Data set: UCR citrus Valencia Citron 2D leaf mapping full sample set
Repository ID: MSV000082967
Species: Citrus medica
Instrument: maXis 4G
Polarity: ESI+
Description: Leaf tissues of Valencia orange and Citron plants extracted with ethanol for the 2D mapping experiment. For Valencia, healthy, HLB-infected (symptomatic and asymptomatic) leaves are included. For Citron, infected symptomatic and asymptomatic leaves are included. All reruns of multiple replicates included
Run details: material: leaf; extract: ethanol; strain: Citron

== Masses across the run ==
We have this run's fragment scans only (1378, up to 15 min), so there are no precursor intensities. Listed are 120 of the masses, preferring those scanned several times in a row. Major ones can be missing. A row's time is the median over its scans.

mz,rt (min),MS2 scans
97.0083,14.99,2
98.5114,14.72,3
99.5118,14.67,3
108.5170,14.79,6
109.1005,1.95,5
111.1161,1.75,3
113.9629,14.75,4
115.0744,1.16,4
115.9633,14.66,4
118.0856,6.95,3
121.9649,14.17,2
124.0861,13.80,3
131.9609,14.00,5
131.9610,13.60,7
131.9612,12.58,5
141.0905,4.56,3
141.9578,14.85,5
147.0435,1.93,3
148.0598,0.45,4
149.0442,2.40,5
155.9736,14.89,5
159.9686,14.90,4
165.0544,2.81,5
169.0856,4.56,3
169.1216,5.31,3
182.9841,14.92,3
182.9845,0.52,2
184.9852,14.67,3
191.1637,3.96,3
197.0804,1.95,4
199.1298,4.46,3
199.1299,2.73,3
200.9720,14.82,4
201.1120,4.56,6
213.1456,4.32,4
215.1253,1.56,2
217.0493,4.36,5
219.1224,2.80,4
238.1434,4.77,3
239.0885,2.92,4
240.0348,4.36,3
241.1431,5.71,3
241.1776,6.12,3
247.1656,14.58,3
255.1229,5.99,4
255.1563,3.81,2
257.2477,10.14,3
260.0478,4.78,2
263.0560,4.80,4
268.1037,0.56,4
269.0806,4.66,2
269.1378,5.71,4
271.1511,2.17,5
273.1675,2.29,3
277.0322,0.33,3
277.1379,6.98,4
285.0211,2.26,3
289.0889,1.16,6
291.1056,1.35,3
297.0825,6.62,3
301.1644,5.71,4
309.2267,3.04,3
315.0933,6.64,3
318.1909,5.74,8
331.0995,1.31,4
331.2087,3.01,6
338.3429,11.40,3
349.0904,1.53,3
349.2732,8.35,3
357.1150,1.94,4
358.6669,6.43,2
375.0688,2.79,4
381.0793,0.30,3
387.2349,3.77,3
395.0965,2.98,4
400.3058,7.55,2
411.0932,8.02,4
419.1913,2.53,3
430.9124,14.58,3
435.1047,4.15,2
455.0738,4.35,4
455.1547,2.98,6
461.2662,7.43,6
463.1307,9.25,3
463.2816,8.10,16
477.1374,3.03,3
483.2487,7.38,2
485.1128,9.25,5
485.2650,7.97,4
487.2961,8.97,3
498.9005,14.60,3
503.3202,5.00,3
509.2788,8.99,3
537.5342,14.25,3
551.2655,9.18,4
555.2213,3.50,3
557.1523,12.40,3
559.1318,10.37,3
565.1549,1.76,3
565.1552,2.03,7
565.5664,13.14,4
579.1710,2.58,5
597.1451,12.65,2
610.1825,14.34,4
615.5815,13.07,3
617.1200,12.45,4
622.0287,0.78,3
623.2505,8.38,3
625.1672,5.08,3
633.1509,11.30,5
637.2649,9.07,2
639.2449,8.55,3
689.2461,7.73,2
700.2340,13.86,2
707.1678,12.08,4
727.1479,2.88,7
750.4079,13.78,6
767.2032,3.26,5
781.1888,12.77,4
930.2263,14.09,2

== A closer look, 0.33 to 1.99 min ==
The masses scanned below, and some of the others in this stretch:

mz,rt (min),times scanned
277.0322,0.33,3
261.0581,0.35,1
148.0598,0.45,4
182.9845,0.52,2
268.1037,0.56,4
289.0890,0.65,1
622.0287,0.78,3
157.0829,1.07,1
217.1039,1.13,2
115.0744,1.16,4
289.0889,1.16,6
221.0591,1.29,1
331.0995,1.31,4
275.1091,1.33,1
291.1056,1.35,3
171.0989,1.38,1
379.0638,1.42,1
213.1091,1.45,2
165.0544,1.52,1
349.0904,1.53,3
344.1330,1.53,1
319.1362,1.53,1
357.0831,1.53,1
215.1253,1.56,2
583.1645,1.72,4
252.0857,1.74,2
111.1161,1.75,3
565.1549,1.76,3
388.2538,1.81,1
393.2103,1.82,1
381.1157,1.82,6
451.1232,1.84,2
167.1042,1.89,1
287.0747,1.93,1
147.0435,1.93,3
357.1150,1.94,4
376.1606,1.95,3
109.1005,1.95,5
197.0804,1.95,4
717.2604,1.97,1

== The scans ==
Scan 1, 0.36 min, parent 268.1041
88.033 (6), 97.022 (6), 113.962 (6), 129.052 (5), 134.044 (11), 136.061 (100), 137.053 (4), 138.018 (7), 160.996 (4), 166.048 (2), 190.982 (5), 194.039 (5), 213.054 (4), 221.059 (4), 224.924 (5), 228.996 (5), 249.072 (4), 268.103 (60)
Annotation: Ion C10H14N5O4+, likely [M+H]+ of C10H13N5O4; structure open. Estimated probability 0.79.
Fragment ions: 134.044 C4H8NO4+ | 136.061 C5H6N5+ | 138.018 C6H4NO3+ | 268.103 precursor

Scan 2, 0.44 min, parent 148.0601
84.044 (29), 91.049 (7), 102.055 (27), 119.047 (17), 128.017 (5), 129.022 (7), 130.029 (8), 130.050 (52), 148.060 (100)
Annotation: [M+H]+ of C5H9NO4, probably glutamic acid, NC(CCC(=O)O)C(=O)O. Estimated probability 0.86. Likely class: Carboxylic acids and derivatives.
Candidates for C5H9NO4 [M+H]+, with the chance of each: glutamic acid, NC(CCC(=O)O)C(=O)O, p=0.86 | not listed, p=0.14
Fragment ions: 84.044 C4H6NO+ (CH2O2 + H2O lost) | 102.055 C4H8NO2+ (CH2O2 lost) | 130.050 C5H8NO3+ (H2O lost) | 148.060 precursor

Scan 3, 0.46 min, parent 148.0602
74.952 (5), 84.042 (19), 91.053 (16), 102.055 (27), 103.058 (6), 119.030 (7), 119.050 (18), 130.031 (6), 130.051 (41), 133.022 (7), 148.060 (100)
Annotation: Tentative composition C5H10NO4+. This scan alone may not settle the call.

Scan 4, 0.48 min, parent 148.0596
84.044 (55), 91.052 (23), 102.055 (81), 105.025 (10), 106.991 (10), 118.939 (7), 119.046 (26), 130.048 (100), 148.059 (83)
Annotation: [M+H]+ of C5H9NO4, probably glutamic acid, NC(CCC(=O)O)C(=O)O. Estimated probability 0.86. Likely class: Carboxylic acids and derivatives.
Candidates for C5H9NO4 [M+H]+, with the chance of each: glutamic acid, NC(CCC(=O)O)C(=O)O, p=0.86 | not listed, p=0.14
Fragment ions: 84.044 C4H6NO+ (CH2O2 + H2O lost) | 102.055 C4H8NO2+ (CH2O2 lost) | 130.048 C5H8NO3+ (H2O lost) | 148.059 precursor

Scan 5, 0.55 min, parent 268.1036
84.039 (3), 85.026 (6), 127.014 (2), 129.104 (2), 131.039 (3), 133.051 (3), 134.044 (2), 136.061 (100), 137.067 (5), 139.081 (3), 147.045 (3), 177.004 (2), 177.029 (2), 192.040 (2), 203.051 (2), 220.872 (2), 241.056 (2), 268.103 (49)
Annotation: [M+H]+ of C10H13N5O4; a weak lead is Adenosine, Nc1ncnc2c1ncn2C1OC(CO)C(O)C1O or something close to it. Estimated probability 0.57.
Candidates for C10H13N5O4 [M+H]+, with the chance of each: Adenosine, Nc1ncnc2c1ncn2C1OC(CO)C(O)C1O, p=0.43 | not listed, p=0.57
Fragment ions: 136.061 C5H6N5+ | 268.103 precursor

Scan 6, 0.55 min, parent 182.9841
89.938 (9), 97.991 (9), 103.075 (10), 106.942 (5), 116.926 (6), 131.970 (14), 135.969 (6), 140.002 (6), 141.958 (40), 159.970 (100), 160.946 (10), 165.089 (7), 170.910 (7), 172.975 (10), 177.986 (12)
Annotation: Reads as inorganic or metal-containing ion. This scan alone may not settle the call. Estimated probability 0.66.

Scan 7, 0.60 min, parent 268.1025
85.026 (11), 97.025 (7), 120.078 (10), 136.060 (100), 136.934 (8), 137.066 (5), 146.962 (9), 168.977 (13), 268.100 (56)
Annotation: Mass differences fit C5H8O4 to 136.060. Ranked ion formulas (unconfirmed): C9H18NO8+, score 0.13.

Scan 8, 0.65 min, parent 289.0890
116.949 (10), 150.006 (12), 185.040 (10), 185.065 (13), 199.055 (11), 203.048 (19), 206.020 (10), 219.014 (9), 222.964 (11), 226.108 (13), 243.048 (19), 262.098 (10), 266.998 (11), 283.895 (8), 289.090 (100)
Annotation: Tentative composition C10H18NaO8+. This scan alone may not settle the call.

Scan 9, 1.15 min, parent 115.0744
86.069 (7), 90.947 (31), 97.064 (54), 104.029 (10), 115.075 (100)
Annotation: Ion C6H11O2+, likely [M+H]+ of C6H10O2; structure open. This scan alone may not settle the call. Estimated probability 0.88.
Candidates for C6H10O2 [M+H]+, with the chance of each: Gamma-Caprolactone, CCC1CCC(=O)O1, p=0.27 | not listed, p=0.73
Fragment ions: 97.064 C6H9O+ (H2O lost) | 115.075 precursor

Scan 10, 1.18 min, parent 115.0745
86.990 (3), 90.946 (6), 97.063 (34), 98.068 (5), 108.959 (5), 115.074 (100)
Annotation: The ion is C6H11O2+. This scan alone may not settle the call.

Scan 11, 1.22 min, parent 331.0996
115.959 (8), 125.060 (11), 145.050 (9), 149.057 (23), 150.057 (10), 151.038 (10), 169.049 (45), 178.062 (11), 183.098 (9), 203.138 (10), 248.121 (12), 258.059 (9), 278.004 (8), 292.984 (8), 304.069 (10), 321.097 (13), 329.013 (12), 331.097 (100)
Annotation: Tentative composition C12H20NaO9+. The call may need more than this one scan.

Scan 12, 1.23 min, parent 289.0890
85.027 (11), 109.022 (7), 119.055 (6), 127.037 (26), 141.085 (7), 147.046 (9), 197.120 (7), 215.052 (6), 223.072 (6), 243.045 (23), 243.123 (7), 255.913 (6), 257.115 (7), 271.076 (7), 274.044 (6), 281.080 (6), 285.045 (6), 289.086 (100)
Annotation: Mass differences fit C2H6O to 243.045, C6H10O5 to 127.037.

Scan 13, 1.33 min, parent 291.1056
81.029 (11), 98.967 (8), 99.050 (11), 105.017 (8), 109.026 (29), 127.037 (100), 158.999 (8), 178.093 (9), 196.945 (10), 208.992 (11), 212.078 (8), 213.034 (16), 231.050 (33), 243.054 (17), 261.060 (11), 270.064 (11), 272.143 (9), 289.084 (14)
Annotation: The ion is C12H19O8+. This scan alone may not settle the call. Some main peaks are unassigned, so the spectrum may be mixed.

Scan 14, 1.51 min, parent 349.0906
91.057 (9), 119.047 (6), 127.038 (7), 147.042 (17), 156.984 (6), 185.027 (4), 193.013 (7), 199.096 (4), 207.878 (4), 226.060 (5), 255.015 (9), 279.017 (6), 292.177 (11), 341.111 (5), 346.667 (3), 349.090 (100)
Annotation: The ion is C15H18NaO8+. Another ion of the same compound would help confirm this.

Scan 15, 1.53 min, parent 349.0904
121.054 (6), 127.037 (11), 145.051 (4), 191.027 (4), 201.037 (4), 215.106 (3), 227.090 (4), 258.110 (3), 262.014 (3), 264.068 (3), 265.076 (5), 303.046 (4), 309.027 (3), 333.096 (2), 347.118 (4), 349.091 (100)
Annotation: Tentative composition C15H18NaO8+. This scan alone may not settle the call.

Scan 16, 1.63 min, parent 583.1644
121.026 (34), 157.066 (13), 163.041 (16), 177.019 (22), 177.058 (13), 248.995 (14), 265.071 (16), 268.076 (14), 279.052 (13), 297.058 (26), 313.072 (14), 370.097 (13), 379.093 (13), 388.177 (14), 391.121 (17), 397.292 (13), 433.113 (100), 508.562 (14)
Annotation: The ion is C26H31O15+. This scan alone may not settle the call.

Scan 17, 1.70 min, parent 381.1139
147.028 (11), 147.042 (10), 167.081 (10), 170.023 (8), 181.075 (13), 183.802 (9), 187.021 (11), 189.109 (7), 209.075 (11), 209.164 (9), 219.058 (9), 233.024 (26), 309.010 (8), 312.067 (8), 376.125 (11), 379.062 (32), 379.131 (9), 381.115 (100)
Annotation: Tentative composition C16H22NaO9+. Another ion of the same compound would help confirm this.

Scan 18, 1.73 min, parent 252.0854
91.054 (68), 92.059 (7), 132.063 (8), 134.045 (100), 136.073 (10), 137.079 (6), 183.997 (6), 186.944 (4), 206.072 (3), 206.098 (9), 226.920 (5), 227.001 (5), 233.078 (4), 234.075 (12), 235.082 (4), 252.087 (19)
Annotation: [M+H]+ of C12H13NO5, probably Phenylacetylaspartic acid, O=C(O)CC(NC(=O)Cc1ccccc1)C(=O)O. Estimated probability 0.87. Likely class: Carboxylic acids and derivatives.
Candidates for C12H13NO5 [M+H]+, with the chance of each: Phenylacetylaspartic acid, O=C(O)CC(NC(=O)Cc1ccccc1)C(=O)O, p=0.87 | not listed, p=0.13
Fragment ions: 91.054 C7H7+ benzyl/tropylium | 134.045 C4H8NO4+ | 234.075 C12H12NO4+ (H2O lost) | 252.087 precursor

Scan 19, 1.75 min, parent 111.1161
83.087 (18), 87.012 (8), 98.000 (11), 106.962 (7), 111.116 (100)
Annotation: Tentative composition C8H15+. This scan alone may not settle the call.

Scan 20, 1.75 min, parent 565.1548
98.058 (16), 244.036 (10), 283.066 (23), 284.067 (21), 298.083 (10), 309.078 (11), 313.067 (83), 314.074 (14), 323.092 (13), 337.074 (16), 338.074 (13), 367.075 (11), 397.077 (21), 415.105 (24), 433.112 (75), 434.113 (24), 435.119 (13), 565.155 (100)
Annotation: The ion is C26H29O14+. Estimated probability 0.99.
Fragment ions: 283.066 C9H15O10+ | 323.092 C19H15O5+ | 337.074 C12H17O11+ | 397.077 C17H17O11+ | 415.105 C14H23O14+ | 433.112 C21H21O10+ | 565.155 precursor

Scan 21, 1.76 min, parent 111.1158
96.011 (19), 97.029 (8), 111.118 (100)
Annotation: Tentative composition C8H15+. This scan alone may not settle the call.

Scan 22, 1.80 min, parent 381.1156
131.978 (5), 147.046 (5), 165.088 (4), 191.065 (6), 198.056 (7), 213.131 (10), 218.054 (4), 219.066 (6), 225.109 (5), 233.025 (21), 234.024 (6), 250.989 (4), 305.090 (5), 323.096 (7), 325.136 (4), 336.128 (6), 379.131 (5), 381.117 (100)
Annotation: Tentative composition C16H22NaO9+. This scan alone may not settle the call.

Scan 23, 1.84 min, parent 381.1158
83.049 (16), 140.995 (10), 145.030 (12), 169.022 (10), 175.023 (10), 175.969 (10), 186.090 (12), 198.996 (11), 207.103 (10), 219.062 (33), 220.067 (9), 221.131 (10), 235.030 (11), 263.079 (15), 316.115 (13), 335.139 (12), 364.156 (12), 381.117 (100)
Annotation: Tentative composition C16H22NaO9+. This scan alone may not settle the call.

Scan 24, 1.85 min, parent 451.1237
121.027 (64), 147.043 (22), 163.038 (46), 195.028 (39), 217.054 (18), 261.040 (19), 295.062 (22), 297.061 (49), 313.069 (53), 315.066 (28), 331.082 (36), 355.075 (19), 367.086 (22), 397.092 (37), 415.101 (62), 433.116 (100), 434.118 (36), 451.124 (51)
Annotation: Ion C21H23O11+, likely [M+H]+ of C21H22O11; structure open. Estimated probability 0.96.
Candidates for C21H22O11 [M+H]+, with the chance of each: 6C-glucosyl-2-hydroxynaringenin, O=C(CC(=O)c1c(O)cc(O)c(C2OC(CO)C(O)C(O)C2O)c1O)c1ccc(O)cc1, p=0.41 | O=C1CC(O)(c2ccc(O)cc2)Oc2c1c(O)cc(O)c2C1OC(CO)C(O)C(O)C1O, p=0.08 | not listed, p=0.51
Fragment ions: 121.027 C7H5O2+ | 147.043 C9H7O2+ | 163.038 C9H7O3+ | 195.028 C9H7O5+ | 217.054 C5H13O9+ | 261.040 C13H9O6+ | 297.061 C13H13O8+ | 313.069 C17H13O6+ | 315.066 C20H11O4+ | 331.082 C17H15O7+ | 397.092 C21H17O8+ (3 H2O lost) | 415.101 C21H19O9+ (2 H2O lost) | 451.124 precursor

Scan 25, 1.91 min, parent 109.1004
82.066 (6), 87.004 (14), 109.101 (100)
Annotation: The ion is C8H13+. This scan alone may not settle the call.

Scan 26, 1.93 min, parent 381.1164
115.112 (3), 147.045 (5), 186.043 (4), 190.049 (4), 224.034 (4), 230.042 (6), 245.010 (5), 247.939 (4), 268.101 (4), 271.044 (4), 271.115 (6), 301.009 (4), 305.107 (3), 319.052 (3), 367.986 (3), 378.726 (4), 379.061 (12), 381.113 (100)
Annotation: Tentative composition C16H22NaO9+. This scan alone may not settle the call.

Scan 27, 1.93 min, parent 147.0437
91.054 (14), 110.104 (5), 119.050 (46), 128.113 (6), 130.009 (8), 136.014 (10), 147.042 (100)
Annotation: The ion is C9H7O2+. This scan alone may not settle the call. Estimated probability 0.96.
Fragment ions: 91.054 C7H7+ (C2O2 lost) | 119.050 C8H7O+ (CO lost) | 147.042 precursor

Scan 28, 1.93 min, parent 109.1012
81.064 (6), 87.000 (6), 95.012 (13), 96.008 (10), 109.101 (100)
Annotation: Tentative composition C8H13+.

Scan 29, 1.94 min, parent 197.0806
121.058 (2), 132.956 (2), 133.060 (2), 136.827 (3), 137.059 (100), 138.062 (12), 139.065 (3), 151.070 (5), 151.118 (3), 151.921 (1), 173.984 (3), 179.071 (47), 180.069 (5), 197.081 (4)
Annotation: Ion C10H13O4+, likely [M+H]+ of C10H12O4; structure open. This scan alone may not settle the call. Estimated probability 0.84.
Candidates for C10H12O4 [M+H]+, with the chance of each: Xanthoxylin, COc1cc(O)c(C(C)=O)c(OC)c1, p=0.12 | 4-acetyl-3,5-dihydroxy-6,6-dimethylcyclohexa-2,4-dien-1-one, CC(=O)C1=C(O)C(C)(C)C(=O)C=C1O, p=0.05 | 2-acetyl-2,3,4,5-tetrahydrooxonine-6,9-dione, CC(=O)C1CCCC(=O)C=CC(=O)O1, p=0.04 | not listed, p=0.79
Fragment ions: 137.059 C8H9O2+ (C2H4O2 lost) | 179.071 C10H11O3+ (H2O lost) | 197.081 precursor

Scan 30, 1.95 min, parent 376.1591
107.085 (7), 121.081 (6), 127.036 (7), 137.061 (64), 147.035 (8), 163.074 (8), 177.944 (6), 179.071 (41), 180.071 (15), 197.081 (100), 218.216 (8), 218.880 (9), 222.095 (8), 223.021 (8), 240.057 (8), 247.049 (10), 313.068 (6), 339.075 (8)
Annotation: Ion C16H26NO9+, likely [M+NH4]+ of C16H22O9; structure open. Estimated probability 0.85.
Candidates for C16H22O9 [M+NH4]+, with the chance of each: COc1ccc(CCC(=O)O)c(OC2OC(CO)C(O)C(O)C2O)c1, p=0.11 | sweroside, C=CC1C(OC2OC(CO)C(O)C(O)C2O)OC=C2C(=O)OCCC21, p=0.04 | not listed, p=0.85
Fragment ions: 107.085 C8H11+ | 163.074 C10H11O2+ | 179.071 C10H11O3+ | 197.081 C10H13O4+

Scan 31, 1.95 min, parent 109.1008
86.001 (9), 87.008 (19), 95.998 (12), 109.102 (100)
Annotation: The ion is C8H13+. This scan alone may not settle the call.

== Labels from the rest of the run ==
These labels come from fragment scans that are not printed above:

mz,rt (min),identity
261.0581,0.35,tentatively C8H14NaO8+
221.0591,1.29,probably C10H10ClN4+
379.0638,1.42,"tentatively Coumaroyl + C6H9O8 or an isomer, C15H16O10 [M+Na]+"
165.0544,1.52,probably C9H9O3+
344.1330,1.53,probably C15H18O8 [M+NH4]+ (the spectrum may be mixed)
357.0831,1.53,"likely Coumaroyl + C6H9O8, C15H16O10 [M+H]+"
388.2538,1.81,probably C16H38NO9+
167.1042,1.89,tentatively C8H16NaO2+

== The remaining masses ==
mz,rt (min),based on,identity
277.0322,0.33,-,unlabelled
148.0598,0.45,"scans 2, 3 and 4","likely glutamic acid, C5H9NO4 [M+H]+"
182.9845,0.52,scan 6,probably an inorganic or metal-containing ion
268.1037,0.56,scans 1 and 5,"tentatively Adenosine or an isomer, C10H13N5O4 [M+H]+"
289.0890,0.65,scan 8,tentatively C10H18NaO8+
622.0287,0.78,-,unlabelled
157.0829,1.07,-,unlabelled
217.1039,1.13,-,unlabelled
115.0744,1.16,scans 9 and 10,probably C6H10O2 [M+H]+
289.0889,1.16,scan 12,unlabelled
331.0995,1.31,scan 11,tentatively C12H20NaO9+
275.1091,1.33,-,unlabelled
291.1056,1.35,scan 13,probably C12H19O8+ (the spectrum may be mixed)
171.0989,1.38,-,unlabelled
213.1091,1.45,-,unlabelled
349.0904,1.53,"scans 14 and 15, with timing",probably [M+Na]+ of the molecule that gives 344.1330 (C15H18O8)
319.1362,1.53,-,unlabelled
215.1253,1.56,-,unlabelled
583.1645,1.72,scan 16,probably C26H31O15+
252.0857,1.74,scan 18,"likely Phenylacetylaspartic acid, C12H13NO5 [M+H]+"
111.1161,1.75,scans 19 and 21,tentatively C8H15+
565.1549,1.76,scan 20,C26H29O14+
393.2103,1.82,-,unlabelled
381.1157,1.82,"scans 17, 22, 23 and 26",tentatively C16H22NaO9+
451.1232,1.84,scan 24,probably C21H22O11 [M+H]+
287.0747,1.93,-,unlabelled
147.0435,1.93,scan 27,probably C9H7O2+
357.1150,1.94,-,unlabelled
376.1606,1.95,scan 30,probably C16H22O9 [M+NH4]+
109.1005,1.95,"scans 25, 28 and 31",probably C8H13+
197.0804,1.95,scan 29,probably C10H12O4 [M+H]+
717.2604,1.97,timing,probably [2M+H]+ of the molecule that gives 376.1606 (C16H22O9)

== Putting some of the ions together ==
- At 1.53 min, 2 masses probably come from one molecule, C15H18O8: 344.1330 [M+NH4]+ and 349.0904 [M+Na]+.
- At 1.95 min, 2 masses probably come from one molecule, C16H22O9: 376.1606 [M+NH4]+ and 717.2604 [2M+H]+.